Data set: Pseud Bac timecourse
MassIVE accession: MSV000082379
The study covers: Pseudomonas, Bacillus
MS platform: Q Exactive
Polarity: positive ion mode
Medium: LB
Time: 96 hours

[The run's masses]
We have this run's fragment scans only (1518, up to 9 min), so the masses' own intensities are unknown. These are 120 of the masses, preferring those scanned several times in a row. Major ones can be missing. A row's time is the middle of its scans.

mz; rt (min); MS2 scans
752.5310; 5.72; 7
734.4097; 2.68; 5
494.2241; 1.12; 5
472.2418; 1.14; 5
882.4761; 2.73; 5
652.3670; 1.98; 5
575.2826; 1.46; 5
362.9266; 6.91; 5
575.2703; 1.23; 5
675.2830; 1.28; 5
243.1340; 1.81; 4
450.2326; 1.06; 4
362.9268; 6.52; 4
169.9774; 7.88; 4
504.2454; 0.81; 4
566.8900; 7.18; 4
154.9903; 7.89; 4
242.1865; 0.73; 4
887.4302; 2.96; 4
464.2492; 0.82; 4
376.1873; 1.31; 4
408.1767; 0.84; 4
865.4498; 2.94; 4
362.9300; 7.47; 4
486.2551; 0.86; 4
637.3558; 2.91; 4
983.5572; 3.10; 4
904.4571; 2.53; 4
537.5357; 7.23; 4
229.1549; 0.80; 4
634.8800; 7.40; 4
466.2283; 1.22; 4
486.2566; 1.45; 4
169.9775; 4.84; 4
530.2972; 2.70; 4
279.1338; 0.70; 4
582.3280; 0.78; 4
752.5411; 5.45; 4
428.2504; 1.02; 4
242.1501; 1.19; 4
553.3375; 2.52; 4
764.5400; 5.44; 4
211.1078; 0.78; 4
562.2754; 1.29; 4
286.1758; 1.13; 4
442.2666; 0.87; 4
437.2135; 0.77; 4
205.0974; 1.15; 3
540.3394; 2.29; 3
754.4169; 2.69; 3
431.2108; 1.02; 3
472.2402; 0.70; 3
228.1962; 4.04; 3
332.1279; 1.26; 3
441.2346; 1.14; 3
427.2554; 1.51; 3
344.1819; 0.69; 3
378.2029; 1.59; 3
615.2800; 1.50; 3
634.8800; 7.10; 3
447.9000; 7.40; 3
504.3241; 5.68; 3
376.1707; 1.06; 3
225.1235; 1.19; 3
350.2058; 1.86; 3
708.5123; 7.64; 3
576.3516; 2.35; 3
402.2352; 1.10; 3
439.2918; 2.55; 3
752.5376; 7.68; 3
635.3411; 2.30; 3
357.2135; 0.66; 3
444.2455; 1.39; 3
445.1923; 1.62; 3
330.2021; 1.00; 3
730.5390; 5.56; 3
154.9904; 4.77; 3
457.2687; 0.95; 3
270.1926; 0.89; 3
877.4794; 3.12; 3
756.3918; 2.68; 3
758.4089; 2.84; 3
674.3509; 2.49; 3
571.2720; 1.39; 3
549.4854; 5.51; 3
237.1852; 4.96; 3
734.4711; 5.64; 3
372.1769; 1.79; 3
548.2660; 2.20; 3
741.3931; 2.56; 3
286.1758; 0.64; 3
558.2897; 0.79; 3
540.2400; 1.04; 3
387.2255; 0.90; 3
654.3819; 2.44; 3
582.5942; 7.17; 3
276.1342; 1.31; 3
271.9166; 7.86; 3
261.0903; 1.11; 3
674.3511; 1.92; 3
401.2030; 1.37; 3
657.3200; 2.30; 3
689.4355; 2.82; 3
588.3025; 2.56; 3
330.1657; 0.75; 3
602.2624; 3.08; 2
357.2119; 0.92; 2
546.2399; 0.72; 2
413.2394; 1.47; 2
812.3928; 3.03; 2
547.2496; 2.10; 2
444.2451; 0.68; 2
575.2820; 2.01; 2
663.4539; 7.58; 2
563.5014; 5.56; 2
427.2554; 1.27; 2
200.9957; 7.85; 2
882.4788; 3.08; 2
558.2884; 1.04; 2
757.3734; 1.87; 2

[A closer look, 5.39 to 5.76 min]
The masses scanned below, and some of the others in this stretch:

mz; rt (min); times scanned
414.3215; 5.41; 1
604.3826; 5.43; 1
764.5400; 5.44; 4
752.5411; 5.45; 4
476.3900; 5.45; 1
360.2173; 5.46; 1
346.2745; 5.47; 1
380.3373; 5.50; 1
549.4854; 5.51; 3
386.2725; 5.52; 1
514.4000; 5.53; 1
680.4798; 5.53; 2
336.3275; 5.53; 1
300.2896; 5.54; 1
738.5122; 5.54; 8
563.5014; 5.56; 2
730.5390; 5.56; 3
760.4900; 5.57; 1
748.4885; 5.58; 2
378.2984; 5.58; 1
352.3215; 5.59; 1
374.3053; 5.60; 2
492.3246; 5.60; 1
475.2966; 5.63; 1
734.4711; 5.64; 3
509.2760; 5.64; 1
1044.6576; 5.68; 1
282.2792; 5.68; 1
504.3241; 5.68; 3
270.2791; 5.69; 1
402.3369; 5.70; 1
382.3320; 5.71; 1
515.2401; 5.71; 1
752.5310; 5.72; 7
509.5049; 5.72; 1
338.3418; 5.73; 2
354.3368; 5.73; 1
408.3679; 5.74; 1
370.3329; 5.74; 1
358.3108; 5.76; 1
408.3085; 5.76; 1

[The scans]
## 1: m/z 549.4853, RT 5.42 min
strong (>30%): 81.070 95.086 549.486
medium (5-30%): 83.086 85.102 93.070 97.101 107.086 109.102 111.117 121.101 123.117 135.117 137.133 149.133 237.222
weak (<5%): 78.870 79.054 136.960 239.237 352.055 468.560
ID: C35H65O4+; most likely C35H66O5 as [M+H-H2O]+. No structure assigned. (p = 0.93). Likely class: Glycerolipids.
Peaks: m/z 549.486 C35H65O4+ (precursor); m/z 239.237 C16H31O+; m/z 237.222 C16H29O+; m/z 149.133 C11H17+; m/z 137.133 C10H17+; m/z 135.117 C10H15+; m/z 123.117 C9H15+; m/z 121.101 C9H13+; m/z 111.117 C8H15+; m/z 109.102 C8H13+; m/z 107.086 C8H11+; m/z 97.101 C7H13+; m/z 95.086 C7H11+; m/z 93.070 C7H9+; m/z 85.102 C6H13+; m/z 83.086 C6H11+; m/z 81.070 C6H9+; m/z 79.054 C6H7+

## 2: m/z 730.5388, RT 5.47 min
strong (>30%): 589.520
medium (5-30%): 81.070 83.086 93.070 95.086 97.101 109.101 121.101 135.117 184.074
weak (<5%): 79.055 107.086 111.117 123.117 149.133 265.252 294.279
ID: The ion is C40H77NO8P+. (p = 1.00). Likely class: Glycerophospholipids.
Peaks: m/z 589.520 C38H69O4+; m/z 294.279 C19H36NO+; m/z 265.252 C18H33O+; m/z 184.074 C5H15NO4P+; m/z 149.133 C11H17+; m/z 135.117 C10H15+; m/z 123.117 C9H15+; m/z 121.101 C9H13+; m/z 109.101 C8H13+; m/z 107.086 C8H11+; m/z 97.101 C7H13+; m/z 95.086 C7H11+; m/z 93.070 C7H9+; m/z 83.086 C6H11+; m/z 81.070 C6H9+; m/z 79.055 C6H7+

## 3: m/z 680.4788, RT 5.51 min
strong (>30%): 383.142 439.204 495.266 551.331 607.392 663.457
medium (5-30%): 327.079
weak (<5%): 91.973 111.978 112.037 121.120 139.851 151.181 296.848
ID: Likely Tris(2,4-di-tert-butylphenyl)phosphate, CC(C)(C)c1ccc(OP(=O)(Oc2ccc(C(C)(C)C)cc2C(C)(C)C)Oc2ccc(C(C)(C)C)cc2C(C)(C)C)c(C(C)(C)C)c1 (C42H63O4P, [M+NH4]+). (p = 0.84). Likely class: Organic phosphoric acids and derivatives.
Candidates for C42H63O4P [M+NH4]+, with the chance of each: Tris(2,4-di-tert-butylphenyl)phosphate, CC(C)(C)c1ccc(OP(=O)(Oc2ccc(C(C)(C)C)cc2C(C)(C)C)Oc2ccc(C(C)(C)C)cc2C(C)(C)C)c(C(C)(C)C)c1 (84%); not listed (16%)
Peaks: m/z 663.457 C42H64O4P+; m/z 607.392 C38H56O4P+; m/z 551.331 C34H48O4P+; m/z 495.266 C30H40O4P+; m/z 439.204 C26H32O4P+; m/z 383.142 C22H24O4P+; m/z 327.079 C18H16O4P+

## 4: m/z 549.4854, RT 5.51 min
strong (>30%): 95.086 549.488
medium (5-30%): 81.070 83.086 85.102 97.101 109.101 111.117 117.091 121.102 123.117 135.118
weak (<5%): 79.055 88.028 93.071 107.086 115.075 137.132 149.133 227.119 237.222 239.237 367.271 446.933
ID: C35H65O4+; most likely C35H66O5 as [M+H-H2O]+. No structure assigned. (p = 0.93). Likely class: Glycerolipids.
Peaks: m/z 549.488 C35H65O4+ (precursor); m/z 239.237 C16H31O+; m/z 237.222 C16H29O+; m/z 149.133 C11H17+; m/z 137.132 C10H17+; m/z 135.118 C10H15+; m/z 123.117 C9H15+; m/z 121.102 C9H13+; m/z 117.091 C6H13O2+; m/z 115.075 C6H11O2+; m/z 111.117 C8H15+; m/z 109.101 C8H13+; m/z 107.086 C8H11+; m/z 97.101 C7H13+; m/z 95.086 C7H11+; m/z 93.071 C7H9+; m/z 85.102 C6H13+; m/z 83.086 C6H11+; m/z 81.070 C6H9+; m/z 79.055 C6H7+

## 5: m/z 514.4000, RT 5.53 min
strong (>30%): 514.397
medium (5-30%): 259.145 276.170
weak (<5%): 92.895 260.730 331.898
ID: Tentative formulas, best first: C31H52N3O3+, score 0.26.

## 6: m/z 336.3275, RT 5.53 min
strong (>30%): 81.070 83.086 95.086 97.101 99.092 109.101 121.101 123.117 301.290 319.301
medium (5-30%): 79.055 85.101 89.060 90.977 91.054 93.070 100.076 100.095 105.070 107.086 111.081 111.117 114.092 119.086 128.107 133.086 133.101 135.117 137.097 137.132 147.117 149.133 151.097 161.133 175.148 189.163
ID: C22H42NO+; most likely C22H41NO as [M+H]+. No structure assigned. (p = 0.93).
Peaks: m/z 319.301 C22H39O+; m/z 301.290 C22H37+; m/z 175.148 C13H19+; m/z 161.133 C12H17+; m/z 149.133 C11H17+; m/z 147.117 C11H15+; m/z 137.132 C10H17+; m/z 137.097 C9H13O+; m/z 135.117 C10H15+; m/z 133.101 C10H13+; m/z 128.107 C7H14NO+; m/z 123.117 C9H15+; m/z 121.101 C9H13+; m/z 119.086 C9H11+; m/z 114.092 C6H12NO+; m/z 111.117 C8H15+; m/z 111.081 C7H11O+; m/z 109.101 C8H13+; m/z 107.086 C8H11+; m/z 105.070 C8H9+; m/z 100.076 C5H10NO+; m/z 97.101 C7H13+; m/z 95.086 C7H11+; m/z 93.070 C7H9+; m/z 91.054 C7H7+; m/z 85.101 C6H13+; m/z 83.086 C6H11+; m/z 81.070 C6H9+; m/z 79.055 C6H7+

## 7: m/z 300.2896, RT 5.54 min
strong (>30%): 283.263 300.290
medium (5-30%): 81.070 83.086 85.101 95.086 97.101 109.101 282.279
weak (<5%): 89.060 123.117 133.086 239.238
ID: The ion is C18H38NO2+. (p = 1.00). Likely class: Organonitrogen compounds. May be an in-source fragment.
Peaks: m/z 300.290 C18H38NO2+ (precursor); m/z 283.263 C18H35O2+; m/z 282.279 C18H36NO+; m/z 123.117 C9H15+; m/z 109.101 C8H13+; m/z 97.101 C7H13+; m/z 95.086 C7H11+; m/z 85.101 C6H13+; m/z 83.086 C6H11+; m/z 81.070 C6H9+

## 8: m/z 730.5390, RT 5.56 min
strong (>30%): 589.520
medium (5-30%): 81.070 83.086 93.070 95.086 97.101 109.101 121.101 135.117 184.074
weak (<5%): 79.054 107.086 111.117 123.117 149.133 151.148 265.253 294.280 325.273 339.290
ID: The ion is C40H77NO8P+. (p = 1.00). Likely class: Glycerophospholipids.
Peaks: m/z 589.520 C38H69O4+; m/z 184.074 C5H15NO4P+; m/z 149.133 C11H17+; m/z 135.117 C10H15+; m/z 121.101 C9H13+; m/z 109.101 C8H13+; m/z 97.101 C7H13+; m/z 95.086 C7H11+; m/z 93.070 C7H9+; m/z 83.086 C6H11+; m/z 81.070 C6H9+

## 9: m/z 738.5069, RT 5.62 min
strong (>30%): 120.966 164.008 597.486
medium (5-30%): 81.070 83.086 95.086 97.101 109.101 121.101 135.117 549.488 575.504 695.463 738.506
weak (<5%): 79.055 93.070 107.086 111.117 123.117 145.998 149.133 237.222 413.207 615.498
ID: C39H74NNaO8P+; most likely C39H74NO8P as [M+Na]+. No structure assigned. (p = 0.93). Likely class: Glycerophospholipids.
Peaks: m/z 738.506 C39H74NNaO8P+ (precursor); m/z 695.463 C37H69NaO8P+; m/z 597.486 C37H66NaO4+; m/z 575.504 C37H67O4+; m/z 164.008 C2H8NNaO4P+; m/z 145.998 C2H6NNaO3P+; m/z 135.117 C10H15+; m/z 121.101 C9H13+; m/z 109.101 C8H13+; m/z 97.101 C7H13+; m/z 95.086 C7H11+; m/z 83.086 C6H11+; m/z 81.070 C6H9+

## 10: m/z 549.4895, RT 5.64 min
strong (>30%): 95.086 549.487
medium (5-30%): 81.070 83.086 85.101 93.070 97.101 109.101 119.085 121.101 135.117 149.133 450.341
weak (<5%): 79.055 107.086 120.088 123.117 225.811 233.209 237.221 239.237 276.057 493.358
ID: C35H65O4+; most likely C35H66O5 as [M+H-H2O]+. No structure assigned. (p = 0.91).
Peaks: m/z 549.487 C35H65O4+ (precursor); m/z 239.237 C16H31O+; m/z 237.221 C16H29O+; m/z 149.133 C11H17+; m/z 135.117 C10H15+; m/z 123.117 C9H15+; m/z 121.101 C9H13+; m/z 119.085 C9H11+; m/z 109.101 C8H13+; m/z 107.086 C8H11+; m/z 97.101 C7H13+; m/z 95.086 C7H11+; m/z 93.070 C7H9+; m/z 85.101 C6H13+; m/z 83.086 C6H11+; m/z 81.070 C6H9+; m/z 79.055 C6H7+

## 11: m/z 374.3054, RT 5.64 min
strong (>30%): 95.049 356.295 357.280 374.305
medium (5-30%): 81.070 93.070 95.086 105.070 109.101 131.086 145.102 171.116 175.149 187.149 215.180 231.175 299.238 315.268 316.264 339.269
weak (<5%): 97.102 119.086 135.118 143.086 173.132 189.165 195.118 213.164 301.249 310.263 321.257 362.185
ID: The ion is C24H40NO2+. (p = 0.99).
Peaks: m/z 374.305 C24H40NO2+ (precursor); m/z 357.280 C24H37O2+; m/z 356.295 C24H38NO+; m/z 339.269 C24H35O+; m/z 321.257 C24H33+; m/z 316.264 C21H34NO+; m/z 315.268 C22H35O+; m/z 299.238 C21H31O+; m/z 231.175 C16H23O+; m/z 215.180 C16H23+; m/z 213.164 C16H21+; m/z 189.165 C14H21+; m/z 187.149 C14H19+; m/z 173.132 C13H17+; m/z 145.102 C11H13+; m/z 143.086 C11H11+; m/z 135.118 C10H15+; m/z 131.086 C10H11+; m/z 119.086 C9H11+; m/z 109.101 C8H13+; m/z 105.070 C8H9+; m/z 95.086 C7H11+; m/z 95.049 C6H7O+; m/z 93.070 C7H9+; m/z 81.070 C6H9+

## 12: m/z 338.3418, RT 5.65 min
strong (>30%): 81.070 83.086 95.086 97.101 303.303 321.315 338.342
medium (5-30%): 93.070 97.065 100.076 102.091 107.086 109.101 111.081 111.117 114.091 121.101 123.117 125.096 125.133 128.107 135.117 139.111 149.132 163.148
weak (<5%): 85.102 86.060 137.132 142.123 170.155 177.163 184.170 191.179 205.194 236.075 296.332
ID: C22H44NO+; most likely C22H43NO as [M+H]+. No structure assigned. (p = 0.96). Likely class: Fatty Acyls.
Peaks: m/z 338.342 C22H44NO+ (precursor); m/z 321.315 C22H41O+; m/z 296.332 C20H42N+; m/z 184.170 C11H22NO+; m/z 177.163 C13H21+; m/z 163.148 C12H19+; m/z 149.132 C11H17+; m/z 142.123 C8H16NO+; m/z 139.111 C9H15O+; m/z 137.132 C10H17+; m/z 135.117 C10H15+; m/z 128.107 C7H14NO+; m/z 125.133 C9H17+; m/z 125.096 C8H13O+; m/z 123.117 C9H15+; m/z 121.101 C9H13+; m/z 114.091 C6H12NO+; m/z 111.117 C8H15+; m/z 111.081 C7H11O+; m/z 109.101 C8H13+; m/z 107.086 C8H11+; m/z 102.091 C5H12NO+; m/z 100.076 C5H10NO+; m/z 97.101 C7H13+; m/z 97.065 C6H9O+; m/z 95.086 C7H11+; m/z 93.070 C7H9+; m/z 86.060 C4H8NO+; m/z 85.102 C6H13+; m/z 83.086 C6H11+; m/z 81.070 C6H9+

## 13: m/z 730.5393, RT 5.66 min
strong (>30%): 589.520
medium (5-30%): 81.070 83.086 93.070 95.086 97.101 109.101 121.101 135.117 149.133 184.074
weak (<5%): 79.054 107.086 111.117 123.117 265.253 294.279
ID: The ion is C40H77NO8P+. (p = 1.00). Likely class: Glycerophospholipids.
Peaks: m/z 589.520 C38H69O4+; m/z 184.074 C5H15NO4P+; m/z 149.133 C11H17+; m/z 135.117 C10H15+; m/z 121.101 C9H13+; m/z 109.101 C8H13+; m/z 97.101 C7H13+; m/z 95.086 C7H11+; m/z 93.070 C7H9+; m/z 83.086 C6H11+; m/z 81.070 C6H9+; m/z 79.054 C6H7+

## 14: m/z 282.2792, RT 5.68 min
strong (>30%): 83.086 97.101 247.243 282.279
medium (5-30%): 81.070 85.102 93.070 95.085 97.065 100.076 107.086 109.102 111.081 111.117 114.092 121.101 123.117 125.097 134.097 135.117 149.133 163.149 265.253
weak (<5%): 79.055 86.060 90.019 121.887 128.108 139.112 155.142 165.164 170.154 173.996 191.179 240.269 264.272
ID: The ion is C18H36NO+. (p = 1.00). Likely class: Fatty Acyls.
Peaks: m/z 282.279 C18H36NO+ (precursor); m/z 265.253 C18H33O+; m/z 247.243 C18H31+; m/z 240.269 C16H34N+; m/z 170.154 C10H20NO+; m/z 165.164 C12H21+; m/z 149.133 C11H17+; m/z 139.112 C9H15O+; m/z 135.117 C10H15+; m/z 128.108 C7H14NO+; m/z 125.097 C8H13O+; m/z 123.117 C9H15+; m/z 121.101 C9H13+; m/z 114.092 C6H12NO+; m/z 111.117 C8H15+; m/z 111.081 C7H11O+; m/z 109.102 C8H13+; m/z 107.086 C8H11+; m/z 100.076 C5H10NO+; m/z 97.101 C7H13+; m/z 97.065 C6H9O+; m/z 95.085 C7H11+; m/z 93.070 C7H9+; m/z 86.060 C4H8NO+; m/z 85.102 C6H13+; m/z 83.086 C6H11+; m/z 81.070 C6H9+; m/z 79.055 C6H7+

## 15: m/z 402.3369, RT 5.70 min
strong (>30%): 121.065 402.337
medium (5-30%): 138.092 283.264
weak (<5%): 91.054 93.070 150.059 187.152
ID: C26H44NO2+; most likely C26H43NO2 as [M+H]+. No structure assigned. (p = 0.93).
Peaks: m/z 402.337 C26H44NO2+ (precursor); m/z 283.264 C18H35O2+; m/z 138.092 C8H12NO+; m/z 121.065 C8H9O+

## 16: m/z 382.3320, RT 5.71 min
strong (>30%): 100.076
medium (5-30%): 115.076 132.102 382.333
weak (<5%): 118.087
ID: A weak lead: FA 18:1 amide of valine, C23H43NO3, [M+H]+. (p = 0.58).
Peaks: m/z 382.333 C23H44NO3+ (precursor); m/z 132.102 C6H14NO2+; m/z 115.076 C6H11O2+; m/z 100.076 C5H10NO+

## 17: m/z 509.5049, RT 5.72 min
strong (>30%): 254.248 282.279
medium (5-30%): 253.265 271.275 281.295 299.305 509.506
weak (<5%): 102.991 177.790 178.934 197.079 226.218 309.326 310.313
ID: C32H65N2O2+; most likely C32H64N2O2 as [M+H]+. No structure assigned. (p = 0.93).
Candidates for C32H64N2O2 [M+H]+, with the chance of each: N-[2-(tetradecanoylamino)ethyl]hexadecanamide, CCCCCCCCCCCCCCCC(=O)NCCNC(=O)CCCCCCCCCCCCC (50%); not listed (50%)
Peaks: m/z 509.506 C32H65N2O2+ (precursor); m/z 282.279 C18H36NO+; m/z 281.295 C18H37N2+; m/z 271.275 C16H35N2O+; m/z 254.248 C16H32NO+; m/z 253.265 C16H33N2+; m/z 226.218 C14H28NO+

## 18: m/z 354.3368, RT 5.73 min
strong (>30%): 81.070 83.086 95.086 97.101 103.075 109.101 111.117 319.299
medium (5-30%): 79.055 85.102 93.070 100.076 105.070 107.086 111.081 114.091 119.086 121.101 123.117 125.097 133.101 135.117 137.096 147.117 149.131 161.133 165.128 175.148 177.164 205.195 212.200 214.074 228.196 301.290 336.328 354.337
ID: The ion is C22H44NO2+. (p = 0.96).
Peaks: m/z 354.337 C22H44NO2+ (precursor); m/z 319.299 C22H39O+; m/z 301.290 C22H37+; m/z 228.196 C13H26NO2+; m/z 177.164 C13H21+; m/z 175.148 C13H19+; m/z 165.128 C11H17O+; m/z 161.133 C12H17+; m/z 147.117 C11H15+; m/z 137.096 C9H13O+; m/z 135.117 C10H15+; m/z 133.101 C10H13+; m/z 125.097 C8H13O+; m/z 123.117 C9H15+; m/z 121.101 C9H13+; m/z 119.086 C9H11+; m/z 114.091 C6H12NO+; m/z 111.117 C8H15+; m/z 111.081 C7H11O+; m/z 109.101 C8H13+; m/z 107.086 C8H11+; m/z 105.070 C8H9+; m/z 103.075 C5H11O2+; m/z 100.076 C5H10NO+; m/z 97.101 C7H13+; m/z 95.086 C7H11+; m/z 93.070 C7H9+; m/z 85.102 C6H13+; m/z 83.086 C6H11+; m/z 81.070 C6H9+; m/z 79.055 C6H7+

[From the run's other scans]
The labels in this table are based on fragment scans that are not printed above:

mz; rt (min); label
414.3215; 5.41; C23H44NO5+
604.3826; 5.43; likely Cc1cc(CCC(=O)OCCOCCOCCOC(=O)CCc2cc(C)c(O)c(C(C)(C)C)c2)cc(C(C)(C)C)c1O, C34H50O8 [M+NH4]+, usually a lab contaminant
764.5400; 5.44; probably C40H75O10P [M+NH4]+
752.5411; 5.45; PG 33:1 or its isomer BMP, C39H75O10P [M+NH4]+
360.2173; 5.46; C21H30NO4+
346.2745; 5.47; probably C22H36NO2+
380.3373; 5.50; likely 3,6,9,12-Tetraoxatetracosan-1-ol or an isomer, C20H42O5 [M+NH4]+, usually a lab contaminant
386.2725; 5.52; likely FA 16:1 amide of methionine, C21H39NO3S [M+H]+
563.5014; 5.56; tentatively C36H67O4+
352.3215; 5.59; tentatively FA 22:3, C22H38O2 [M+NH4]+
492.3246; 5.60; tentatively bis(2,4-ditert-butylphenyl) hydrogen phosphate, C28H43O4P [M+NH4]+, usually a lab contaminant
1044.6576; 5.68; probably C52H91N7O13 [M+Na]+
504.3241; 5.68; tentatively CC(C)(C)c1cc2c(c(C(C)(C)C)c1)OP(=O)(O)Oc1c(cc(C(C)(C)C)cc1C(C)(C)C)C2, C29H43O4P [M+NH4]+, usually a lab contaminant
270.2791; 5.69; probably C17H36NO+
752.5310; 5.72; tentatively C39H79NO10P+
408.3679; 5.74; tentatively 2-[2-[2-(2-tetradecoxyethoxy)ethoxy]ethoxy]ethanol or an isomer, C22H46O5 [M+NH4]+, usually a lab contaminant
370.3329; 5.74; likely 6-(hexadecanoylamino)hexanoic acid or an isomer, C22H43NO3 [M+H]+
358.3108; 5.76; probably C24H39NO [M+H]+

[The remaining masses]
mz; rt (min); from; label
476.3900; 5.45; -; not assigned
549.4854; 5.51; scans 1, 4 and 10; probably C35H66O5 [M+H-H2O]+
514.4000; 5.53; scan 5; not assigned
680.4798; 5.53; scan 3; likely Tris(2,4-di-tert-butylphenyl)phosphate, C42H63O4P [M+NH4]+, usually a lab contaminant
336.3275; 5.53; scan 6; probably C22H41NO [M+H]+
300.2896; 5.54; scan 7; C18H38NO2+
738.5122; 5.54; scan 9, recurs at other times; probably C39H74NO8P [M+Na]+ (perhaps background, or a peak's tail)
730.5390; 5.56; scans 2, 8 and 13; C40H77NO8P+
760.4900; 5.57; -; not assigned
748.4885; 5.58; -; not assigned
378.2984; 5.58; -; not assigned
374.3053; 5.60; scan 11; C24H40NO2+
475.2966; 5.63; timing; probably [M+H]+ of the molecule that gives 492.3246 (C28H43O4P), usually a lab contaminant
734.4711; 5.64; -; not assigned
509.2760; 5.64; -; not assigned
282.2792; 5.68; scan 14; C18H36NO+
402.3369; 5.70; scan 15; probably C26H43NO2 [M+H]+
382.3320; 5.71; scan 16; tentatively FA 18:1 amide of valine, C23H43NO3 [M+H]+
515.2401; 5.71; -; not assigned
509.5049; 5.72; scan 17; probably C32H64N2O2 [M+H]+
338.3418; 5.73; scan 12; probably C22H43NO [M+H]+
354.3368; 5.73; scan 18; C22H44NO2+
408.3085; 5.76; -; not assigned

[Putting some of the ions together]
- At 5.60 min, 2 masses probably come from one molecule, tentatively bis(2,4-ditert-butylphenyl) hydrogen phosphate (C28H43O4P), usually a lab contaminant: 492.3246 [M+NH4]+ and 475.2966 [M+H]+.